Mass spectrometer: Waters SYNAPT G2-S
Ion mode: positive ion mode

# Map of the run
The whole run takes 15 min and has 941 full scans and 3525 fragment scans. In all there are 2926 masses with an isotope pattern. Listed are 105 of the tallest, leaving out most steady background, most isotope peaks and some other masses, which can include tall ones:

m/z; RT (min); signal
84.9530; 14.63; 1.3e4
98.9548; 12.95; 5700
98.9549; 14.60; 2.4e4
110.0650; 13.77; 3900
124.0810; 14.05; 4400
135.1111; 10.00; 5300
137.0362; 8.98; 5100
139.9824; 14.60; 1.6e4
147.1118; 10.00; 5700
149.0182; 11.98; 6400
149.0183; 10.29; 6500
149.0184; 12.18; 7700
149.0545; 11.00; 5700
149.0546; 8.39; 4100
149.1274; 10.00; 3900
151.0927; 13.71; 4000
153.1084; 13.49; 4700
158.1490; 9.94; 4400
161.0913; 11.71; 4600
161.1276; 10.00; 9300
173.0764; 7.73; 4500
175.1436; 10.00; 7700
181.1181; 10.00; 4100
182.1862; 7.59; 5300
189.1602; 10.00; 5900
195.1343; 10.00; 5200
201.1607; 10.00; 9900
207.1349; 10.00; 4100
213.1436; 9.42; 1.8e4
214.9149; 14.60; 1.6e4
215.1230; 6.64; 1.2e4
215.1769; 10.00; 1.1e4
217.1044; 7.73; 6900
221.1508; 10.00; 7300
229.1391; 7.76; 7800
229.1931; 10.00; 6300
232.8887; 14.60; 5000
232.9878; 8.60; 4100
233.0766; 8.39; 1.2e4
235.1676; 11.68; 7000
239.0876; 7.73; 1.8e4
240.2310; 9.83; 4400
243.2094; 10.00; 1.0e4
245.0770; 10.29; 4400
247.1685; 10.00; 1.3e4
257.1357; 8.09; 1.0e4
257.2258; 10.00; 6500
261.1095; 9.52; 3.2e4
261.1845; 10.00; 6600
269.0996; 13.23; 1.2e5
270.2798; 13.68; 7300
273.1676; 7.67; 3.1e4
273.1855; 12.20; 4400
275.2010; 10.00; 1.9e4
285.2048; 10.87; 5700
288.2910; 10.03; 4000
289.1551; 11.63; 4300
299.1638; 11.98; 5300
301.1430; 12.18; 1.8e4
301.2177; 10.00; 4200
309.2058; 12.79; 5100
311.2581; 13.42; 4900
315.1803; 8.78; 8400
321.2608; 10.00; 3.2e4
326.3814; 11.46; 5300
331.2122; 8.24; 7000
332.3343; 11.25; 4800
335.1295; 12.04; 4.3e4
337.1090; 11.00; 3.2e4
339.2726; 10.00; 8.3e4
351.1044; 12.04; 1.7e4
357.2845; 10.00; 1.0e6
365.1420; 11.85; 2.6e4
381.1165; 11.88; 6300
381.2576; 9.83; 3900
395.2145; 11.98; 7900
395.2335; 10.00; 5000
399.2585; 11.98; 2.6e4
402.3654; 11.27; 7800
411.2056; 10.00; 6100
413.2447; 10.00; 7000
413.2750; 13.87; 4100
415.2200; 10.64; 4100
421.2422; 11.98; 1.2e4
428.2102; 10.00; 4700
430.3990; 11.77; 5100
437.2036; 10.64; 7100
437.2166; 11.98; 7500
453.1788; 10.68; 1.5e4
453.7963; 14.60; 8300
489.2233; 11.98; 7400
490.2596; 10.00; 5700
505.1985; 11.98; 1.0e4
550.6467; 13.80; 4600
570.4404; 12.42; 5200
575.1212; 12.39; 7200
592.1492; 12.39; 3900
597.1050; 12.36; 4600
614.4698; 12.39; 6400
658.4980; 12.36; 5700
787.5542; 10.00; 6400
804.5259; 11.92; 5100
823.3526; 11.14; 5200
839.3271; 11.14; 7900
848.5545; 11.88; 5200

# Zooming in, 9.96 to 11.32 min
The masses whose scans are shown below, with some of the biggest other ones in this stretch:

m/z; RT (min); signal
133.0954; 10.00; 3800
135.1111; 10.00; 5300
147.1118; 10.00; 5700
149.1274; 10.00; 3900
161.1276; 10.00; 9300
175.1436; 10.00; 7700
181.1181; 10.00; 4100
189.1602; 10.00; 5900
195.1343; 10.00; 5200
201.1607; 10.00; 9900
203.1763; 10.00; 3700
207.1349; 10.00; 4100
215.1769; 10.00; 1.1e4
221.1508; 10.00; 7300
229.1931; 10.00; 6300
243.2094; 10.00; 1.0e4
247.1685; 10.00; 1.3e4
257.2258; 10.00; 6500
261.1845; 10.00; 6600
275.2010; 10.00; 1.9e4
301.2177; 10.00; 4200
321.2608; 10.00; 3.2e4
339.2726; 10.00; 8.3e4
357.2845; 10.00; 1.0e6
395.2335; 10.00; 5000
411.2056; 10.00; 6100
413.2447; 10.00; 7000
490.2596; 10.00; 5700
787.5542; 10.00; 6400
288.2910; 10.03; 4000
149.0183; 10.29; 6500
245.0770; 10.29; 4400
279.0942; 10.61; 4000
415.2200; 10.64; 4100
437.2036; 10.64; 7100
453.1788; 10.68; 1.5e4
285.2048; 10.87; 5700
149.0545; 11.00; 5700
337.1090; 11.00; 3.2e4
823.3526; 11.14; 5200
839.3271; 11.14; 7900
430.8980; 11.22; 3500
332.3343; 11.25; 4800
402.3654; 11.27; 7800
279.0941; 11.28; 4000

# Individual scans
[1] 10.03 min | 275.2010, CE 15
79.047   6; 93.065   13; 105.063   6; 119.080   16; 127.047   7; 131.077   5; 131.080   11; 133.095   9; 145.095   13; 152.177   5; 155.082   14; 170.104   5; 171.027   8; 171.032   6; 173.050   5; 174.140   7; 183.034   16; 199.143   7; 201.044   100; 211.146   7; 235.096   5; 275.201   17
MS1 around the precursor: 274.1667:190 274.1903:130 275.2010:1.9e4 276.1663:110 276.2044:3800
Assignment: No annotation.

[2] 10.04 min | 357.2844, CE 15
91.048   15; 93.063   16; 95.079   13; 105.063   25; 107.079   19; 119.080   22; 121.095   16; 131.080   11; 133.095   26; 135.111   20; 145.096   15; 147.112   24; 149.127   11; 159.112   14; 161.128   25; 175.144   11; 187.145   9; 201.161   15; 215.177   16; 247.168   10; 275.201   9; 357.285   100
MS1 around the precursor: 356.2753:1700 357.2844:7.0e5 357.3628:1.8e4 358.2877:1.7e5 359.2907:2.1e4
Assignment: Unknown.

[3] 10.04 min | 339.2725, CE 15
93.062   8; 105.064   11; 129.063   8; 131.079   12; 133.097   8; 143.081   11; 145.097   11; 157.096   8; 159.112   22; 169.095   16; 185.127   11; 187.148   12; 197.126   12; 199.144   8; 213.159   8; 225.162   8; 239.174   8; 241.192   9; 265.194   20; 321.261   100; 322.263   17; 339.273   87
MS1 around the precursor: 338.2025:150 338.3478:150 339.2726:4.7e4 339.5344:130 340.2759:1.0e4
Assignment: Tentative formulas, best first: C18H35N4O2+, score 0.78. If right, neutral C18H34N4O2, [M+H]+. Precursor loses H2O to 321.261.

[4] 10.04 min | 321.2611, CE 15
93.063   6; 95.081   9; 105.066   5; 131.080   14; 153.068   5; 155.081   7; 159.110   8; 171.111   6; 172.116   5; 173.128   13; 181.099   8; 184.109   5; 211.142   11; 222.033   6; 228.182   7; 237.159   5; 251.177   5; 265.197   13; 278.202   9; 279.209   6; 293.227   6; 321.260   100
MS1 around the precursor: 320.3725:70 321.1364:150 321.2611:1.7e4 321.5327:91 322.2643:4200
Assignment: Precursor loses C2H4 to 293.227, C4H8 to 265.197.

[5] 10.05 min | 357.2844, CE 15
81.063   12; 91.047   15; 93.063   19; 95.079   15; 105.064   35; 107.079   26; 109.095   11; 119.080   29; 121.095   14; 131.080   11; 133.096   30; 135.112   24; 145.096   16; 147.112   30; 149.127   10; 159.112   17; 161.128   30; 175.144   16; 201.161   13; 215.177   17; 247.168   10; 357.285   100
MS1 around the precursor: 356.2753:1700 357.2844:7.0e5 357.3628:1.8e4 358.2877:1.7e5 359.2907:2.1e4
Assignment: Tentative formulas, best first: C18H37N4O3+, score 0.80. If right, neutral C18H36N4O3, [M+H]+.

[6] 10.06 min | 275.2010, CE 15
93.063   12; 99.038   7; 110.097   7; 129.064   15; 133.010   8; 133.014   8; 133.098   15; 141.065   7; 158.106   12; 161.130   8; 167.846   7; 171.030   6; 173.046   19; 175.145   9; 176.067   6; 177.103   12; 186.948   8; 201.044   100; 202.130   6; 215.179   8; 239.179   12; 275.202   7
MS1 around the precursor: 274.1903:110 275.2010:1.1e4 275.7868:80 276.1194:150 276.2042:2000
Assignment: Precursor loses 2 H2O to 239.179.

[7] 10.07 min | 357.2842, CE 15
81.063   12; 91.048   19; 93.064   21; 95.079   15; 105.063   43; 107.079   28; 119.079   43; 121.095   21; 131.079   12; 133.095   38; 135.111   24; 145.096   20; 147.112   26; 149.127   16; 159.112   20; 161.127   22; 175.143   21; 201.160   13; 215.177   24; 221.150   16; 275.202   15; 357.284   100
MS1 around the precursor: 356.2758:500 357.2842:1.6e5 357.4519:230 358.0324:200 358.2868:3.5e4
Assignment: No confident match or formula.

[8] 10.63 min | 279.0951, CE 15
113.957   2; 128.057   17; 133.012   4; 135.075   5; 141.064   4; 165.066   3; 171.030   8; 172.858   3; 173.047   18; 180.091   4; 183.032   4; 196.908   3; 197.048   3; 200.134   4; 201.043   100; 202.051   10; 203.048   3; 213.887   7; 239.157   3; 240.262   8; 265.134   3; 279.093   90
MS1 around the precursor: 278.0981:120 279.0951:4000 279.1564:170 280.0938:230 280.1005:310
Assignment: Tentatively Triphenylphosphine oxide, O=P(c1ccccc1)(c1ccccc1)c1ccccc1 (C18H15OP, [M+H]+).
Candidates for C18H15OP [M+H]+, with the chance of each: Triphenylphosphine oxide, O=P(c1ccccc1)(c1ccccc1)c1ccccc1: 0.62; other: 0.38

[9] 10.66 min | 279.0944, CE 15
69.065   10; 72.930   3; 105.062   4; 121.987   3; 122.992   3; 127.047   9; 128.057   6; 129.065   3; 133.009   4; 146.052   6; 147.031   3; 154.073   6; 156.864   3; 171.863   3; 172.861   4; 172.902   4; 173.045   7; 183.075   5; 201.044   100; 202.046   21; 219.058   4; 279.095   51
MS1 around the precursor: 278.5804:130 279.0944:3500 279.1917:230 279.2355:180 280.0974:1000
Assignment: Tentatively Triphenylphosphine oxide, O=P(c1ccccc1)(c1ccccc1)c1ccccc1 (C18H15OP, [M+H]+). A better scan would help confirm this.
Candidates for C18H15OP [M+H]+, with the chance of each: Triphenylphosphine oxide, O=P(c1ccccc1)(c1ccccc1)c1ccccc1: 0.58; other: 0.42

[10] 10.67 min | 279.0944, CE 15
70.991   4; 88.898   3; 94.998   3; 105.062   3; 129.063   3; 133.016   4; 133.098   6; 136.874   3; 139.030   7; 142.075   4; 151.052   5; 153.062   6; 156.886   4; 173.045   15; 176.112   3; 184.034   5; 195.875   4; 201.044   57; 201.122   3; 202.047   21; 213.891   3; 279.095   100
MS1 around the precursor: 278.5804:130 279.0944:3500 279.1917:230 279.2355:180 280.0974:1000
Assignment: Tentatively Triphenylphosphine oxide, O=P(c1ccccc1)(c1ccccc1)c1ccccc1 (C18H15OP, [M+H]+).
Candidates for C18H15OP [M+H]+, with the chance of each: Triphenylphosphine oxide, O=P(c1ccccc1)(c1ccccc1)c1ccccc1: 0.62; other: 0.38

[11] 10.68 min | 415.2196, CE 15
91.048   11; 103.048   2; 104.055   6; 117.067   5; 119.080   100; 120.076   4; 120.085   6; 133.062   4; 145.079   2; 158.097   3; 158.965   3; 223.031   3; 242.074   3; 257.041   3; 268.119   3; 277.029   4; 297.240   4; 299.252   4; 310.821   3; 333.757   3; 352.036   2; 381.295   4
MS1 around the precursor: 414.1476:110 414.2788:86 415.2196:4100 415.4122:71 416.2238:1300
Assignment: Best ion formula, uncertain: C18H31N4O7+. The call may need more than this one scan.
Candidates for C18H30N4O7 [M+H]+, with the chance of each: CCC(C)C(NC(=O)C(CCC(=O)O)NC(=O)CNC(=O)C1CCCN1)C(=O)O (in silico): 0.07; CC(C)CC(NC(=O)C(CCC(=O)O)NC(=O)CNC(=O)C1CCCN1)C(=O)O (in silico): 0.07; other: 0.86

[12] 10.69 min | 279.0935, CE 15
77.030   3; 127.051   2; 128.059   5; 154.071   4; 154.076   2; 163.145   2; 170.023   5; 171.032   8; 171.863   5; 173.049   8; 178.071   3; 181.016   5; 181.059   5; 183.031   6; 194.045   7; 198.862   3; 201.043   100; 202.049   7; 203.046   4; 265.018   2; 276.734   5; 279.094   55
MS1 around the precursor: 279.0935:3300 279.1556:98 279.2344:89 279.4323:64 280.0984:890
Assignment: The ion is C18H16OP+. A better scan would help confirm this. Some main peaks are unassigned, so the spectrum may be mixed.

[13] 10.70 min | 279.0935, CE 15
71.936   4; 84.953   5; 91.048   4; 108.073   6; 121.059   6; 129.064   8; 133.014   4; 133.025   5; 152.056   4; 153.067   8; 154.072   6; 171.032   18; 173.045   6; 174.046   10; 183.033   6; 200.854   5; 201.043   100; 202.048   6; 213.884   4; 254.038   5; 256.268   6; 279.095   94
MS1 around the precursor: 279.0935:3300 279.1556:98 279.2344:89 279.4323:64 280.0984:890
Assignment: Tentatively Triphenylphosphine oxide, O=P(c1ccccc1)(c1ccccc1)c1ccccc1 (C18H15OP, [M+H]+).
Candidates for C18H15OP [M+H]+, with the chance of each: Triphenylphosphine oxide, O=P(c1ccccc1)(c1ccccc1)c1ccccc1: 0.62; other: 0.38

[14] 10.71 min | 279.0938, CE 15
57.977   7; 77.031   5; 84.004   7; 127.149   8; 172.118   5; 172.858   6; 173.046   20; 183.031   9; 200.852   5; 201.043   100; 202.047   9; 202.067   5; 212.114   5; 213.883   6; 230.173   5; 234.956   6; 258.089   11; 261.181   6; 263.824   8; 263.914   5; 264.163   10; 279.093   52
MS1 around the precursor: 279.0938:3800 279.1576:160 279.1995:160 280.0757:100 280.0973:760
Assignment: Best ion formula, uncertain: C18H16OP+. Some main peaks are unassigned, so the spectrum may be mixed.

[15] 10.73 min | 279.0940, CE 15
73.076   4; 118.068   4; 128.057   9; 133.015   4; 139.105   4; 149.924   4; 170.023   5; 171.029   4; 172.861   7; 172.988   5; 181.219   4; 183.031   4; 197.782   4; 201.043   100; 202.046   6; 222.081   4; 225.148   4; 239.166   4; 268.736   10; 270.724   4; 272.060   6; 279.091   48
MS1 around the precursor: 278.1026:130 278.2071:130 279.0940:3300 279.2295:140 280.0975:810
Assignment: Tentatively Triphenylphosphine oxide, O=P(c1ccccc1)(c1ccccc1)c1ccccc1 (C18H15OP, [M+H]+).
Candidates for C18H15OP [M+H]+, with the chance of each: Triphenylphosphine oxide, O=P(c1ccccc1)(c1ccccc1)c1ccccc1: 0.62; 2-diphenylphosphanylphenol, Oc1ccccc1P(c1ccccc1)c1ccccc1: 0.03; 5-phenyl-7,8-dihydrobenzo[b]phosphindole 5-oxide, O=P1(c2ccccc2)C2=CCCC=C2c2ccccc21: 0.03; other: 0.32

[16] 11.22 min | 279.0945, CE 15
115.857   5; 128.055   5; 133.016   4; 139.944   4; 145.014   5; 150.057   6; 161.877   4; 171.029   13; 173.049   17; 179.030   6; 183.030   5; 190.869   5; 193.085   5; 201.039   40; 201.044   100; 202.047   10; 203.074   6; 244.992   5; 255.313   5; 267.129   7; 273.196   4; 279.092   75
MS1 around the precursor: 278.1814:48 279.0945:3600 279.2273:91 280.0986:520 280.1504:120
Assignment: Tentatively Triphenylphosphine oxide, O=P(c1ccccc1)(c1ccccc1)c1ccccc1 (C18H15OP, [M+H]+).
Candidates for C18H15OP [M+H]+, with the chance of each: Triphenylphosphine oxide, O=P(c1ccccc1)(c1ccccc1)c1ccccc1: 0.62; other: 0.38

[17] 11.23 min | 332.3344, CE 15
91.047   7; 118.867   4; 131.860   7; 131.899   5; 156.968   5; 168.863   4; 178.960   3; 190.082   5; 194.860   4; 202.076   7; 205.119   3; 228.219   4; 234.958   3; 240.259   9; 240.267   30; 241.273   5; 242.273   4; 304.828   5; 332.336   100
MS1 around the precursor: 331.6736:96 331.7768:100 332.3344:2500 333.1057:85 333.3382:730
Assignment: The ion is C23H42N+. A better scan would help confirm this.

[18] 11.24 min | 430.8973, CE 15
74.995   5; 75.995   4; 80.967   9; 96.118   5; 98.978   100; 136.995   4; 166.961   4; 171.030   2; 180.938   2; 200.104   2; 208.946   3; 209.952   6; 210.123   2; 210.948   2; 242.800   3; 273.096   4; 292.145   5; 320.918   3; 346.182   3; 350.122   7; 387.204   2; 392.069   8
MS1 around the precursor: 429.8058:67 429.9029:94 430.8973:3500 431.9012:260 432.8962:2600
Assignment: Likely inorganic or metal-containing ion.

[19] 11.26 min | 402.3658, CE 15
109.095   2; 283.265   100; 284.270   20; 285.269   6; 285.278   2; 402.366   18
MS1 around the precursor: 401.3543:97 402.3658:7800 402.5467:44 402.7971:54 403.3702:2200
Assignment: Tentative formulas, best first: C22H48N3O3+, score 0.22.

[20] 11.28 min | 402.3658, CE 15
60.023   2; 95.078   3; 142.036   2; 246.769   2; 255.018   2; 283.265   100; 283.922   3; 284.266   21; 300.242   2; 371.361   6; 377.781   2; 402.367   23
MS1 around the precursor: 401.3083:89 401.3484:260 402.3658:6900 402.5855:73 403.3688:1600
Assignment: Tentative formulas, best first: C22H48N3O3+, score 0.13.

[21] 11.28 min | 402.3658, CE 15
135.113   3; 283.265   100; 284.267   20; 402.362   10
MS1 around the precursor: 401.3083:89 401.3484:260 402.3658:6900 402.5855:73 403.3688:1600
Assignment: Tentative formulas, best first: C22H48N3O3+, score 0.23.

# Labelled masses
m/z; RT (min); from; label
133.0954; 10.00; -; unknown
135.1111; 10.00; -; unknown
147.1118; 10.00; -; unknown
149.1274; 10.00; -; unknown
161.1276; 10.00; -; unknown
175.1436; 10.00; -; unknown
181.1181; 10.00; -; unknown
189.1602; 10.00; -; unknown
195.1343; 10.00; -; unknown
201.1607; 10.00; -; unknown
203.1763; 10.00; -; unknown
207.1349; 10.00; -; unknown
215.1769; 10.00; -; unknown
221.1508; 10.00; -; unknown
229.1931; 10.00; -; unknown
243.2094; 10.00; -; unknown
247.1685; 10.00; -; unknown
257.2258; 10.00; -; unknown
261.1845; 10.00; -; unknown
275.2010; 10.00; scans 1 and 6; unknown
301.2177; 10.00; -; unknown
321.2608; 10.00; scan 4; unknown
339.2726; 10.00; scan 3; unknown
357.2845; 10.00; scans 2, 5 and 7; unknown
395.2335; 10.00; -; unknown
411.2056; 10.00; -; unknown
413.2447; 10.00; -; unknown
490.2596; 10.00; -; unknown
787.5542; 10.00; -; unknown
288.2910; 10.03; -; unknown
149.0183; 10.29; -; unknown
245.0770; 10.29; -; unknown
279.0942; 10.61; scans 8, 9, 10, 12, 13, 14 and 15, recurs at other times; tentatively Triphenylphosphine oxide, C18H15OP [M+H]+, usually a lab contaminant (perhaps background, or a peak's tail)
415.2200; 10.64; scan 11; tentatively C18H31N4O7+
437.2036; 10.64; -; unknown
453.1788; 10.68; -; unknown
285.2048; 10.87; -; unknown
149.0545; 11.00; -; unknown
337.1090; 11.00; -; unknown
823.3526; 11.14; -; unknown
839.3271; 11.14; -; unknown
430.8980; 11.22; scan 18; probably an inorganic or metal-containing ion
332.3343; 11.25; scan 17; probably C23H42N+
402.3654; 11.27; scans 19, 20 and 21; unknown
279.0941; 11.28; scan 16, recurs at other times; tentatively Triphenylphosphine oxide, C18H15OP [M+H]+, usually a lab contaminant (perhaps background, or a peak's tail)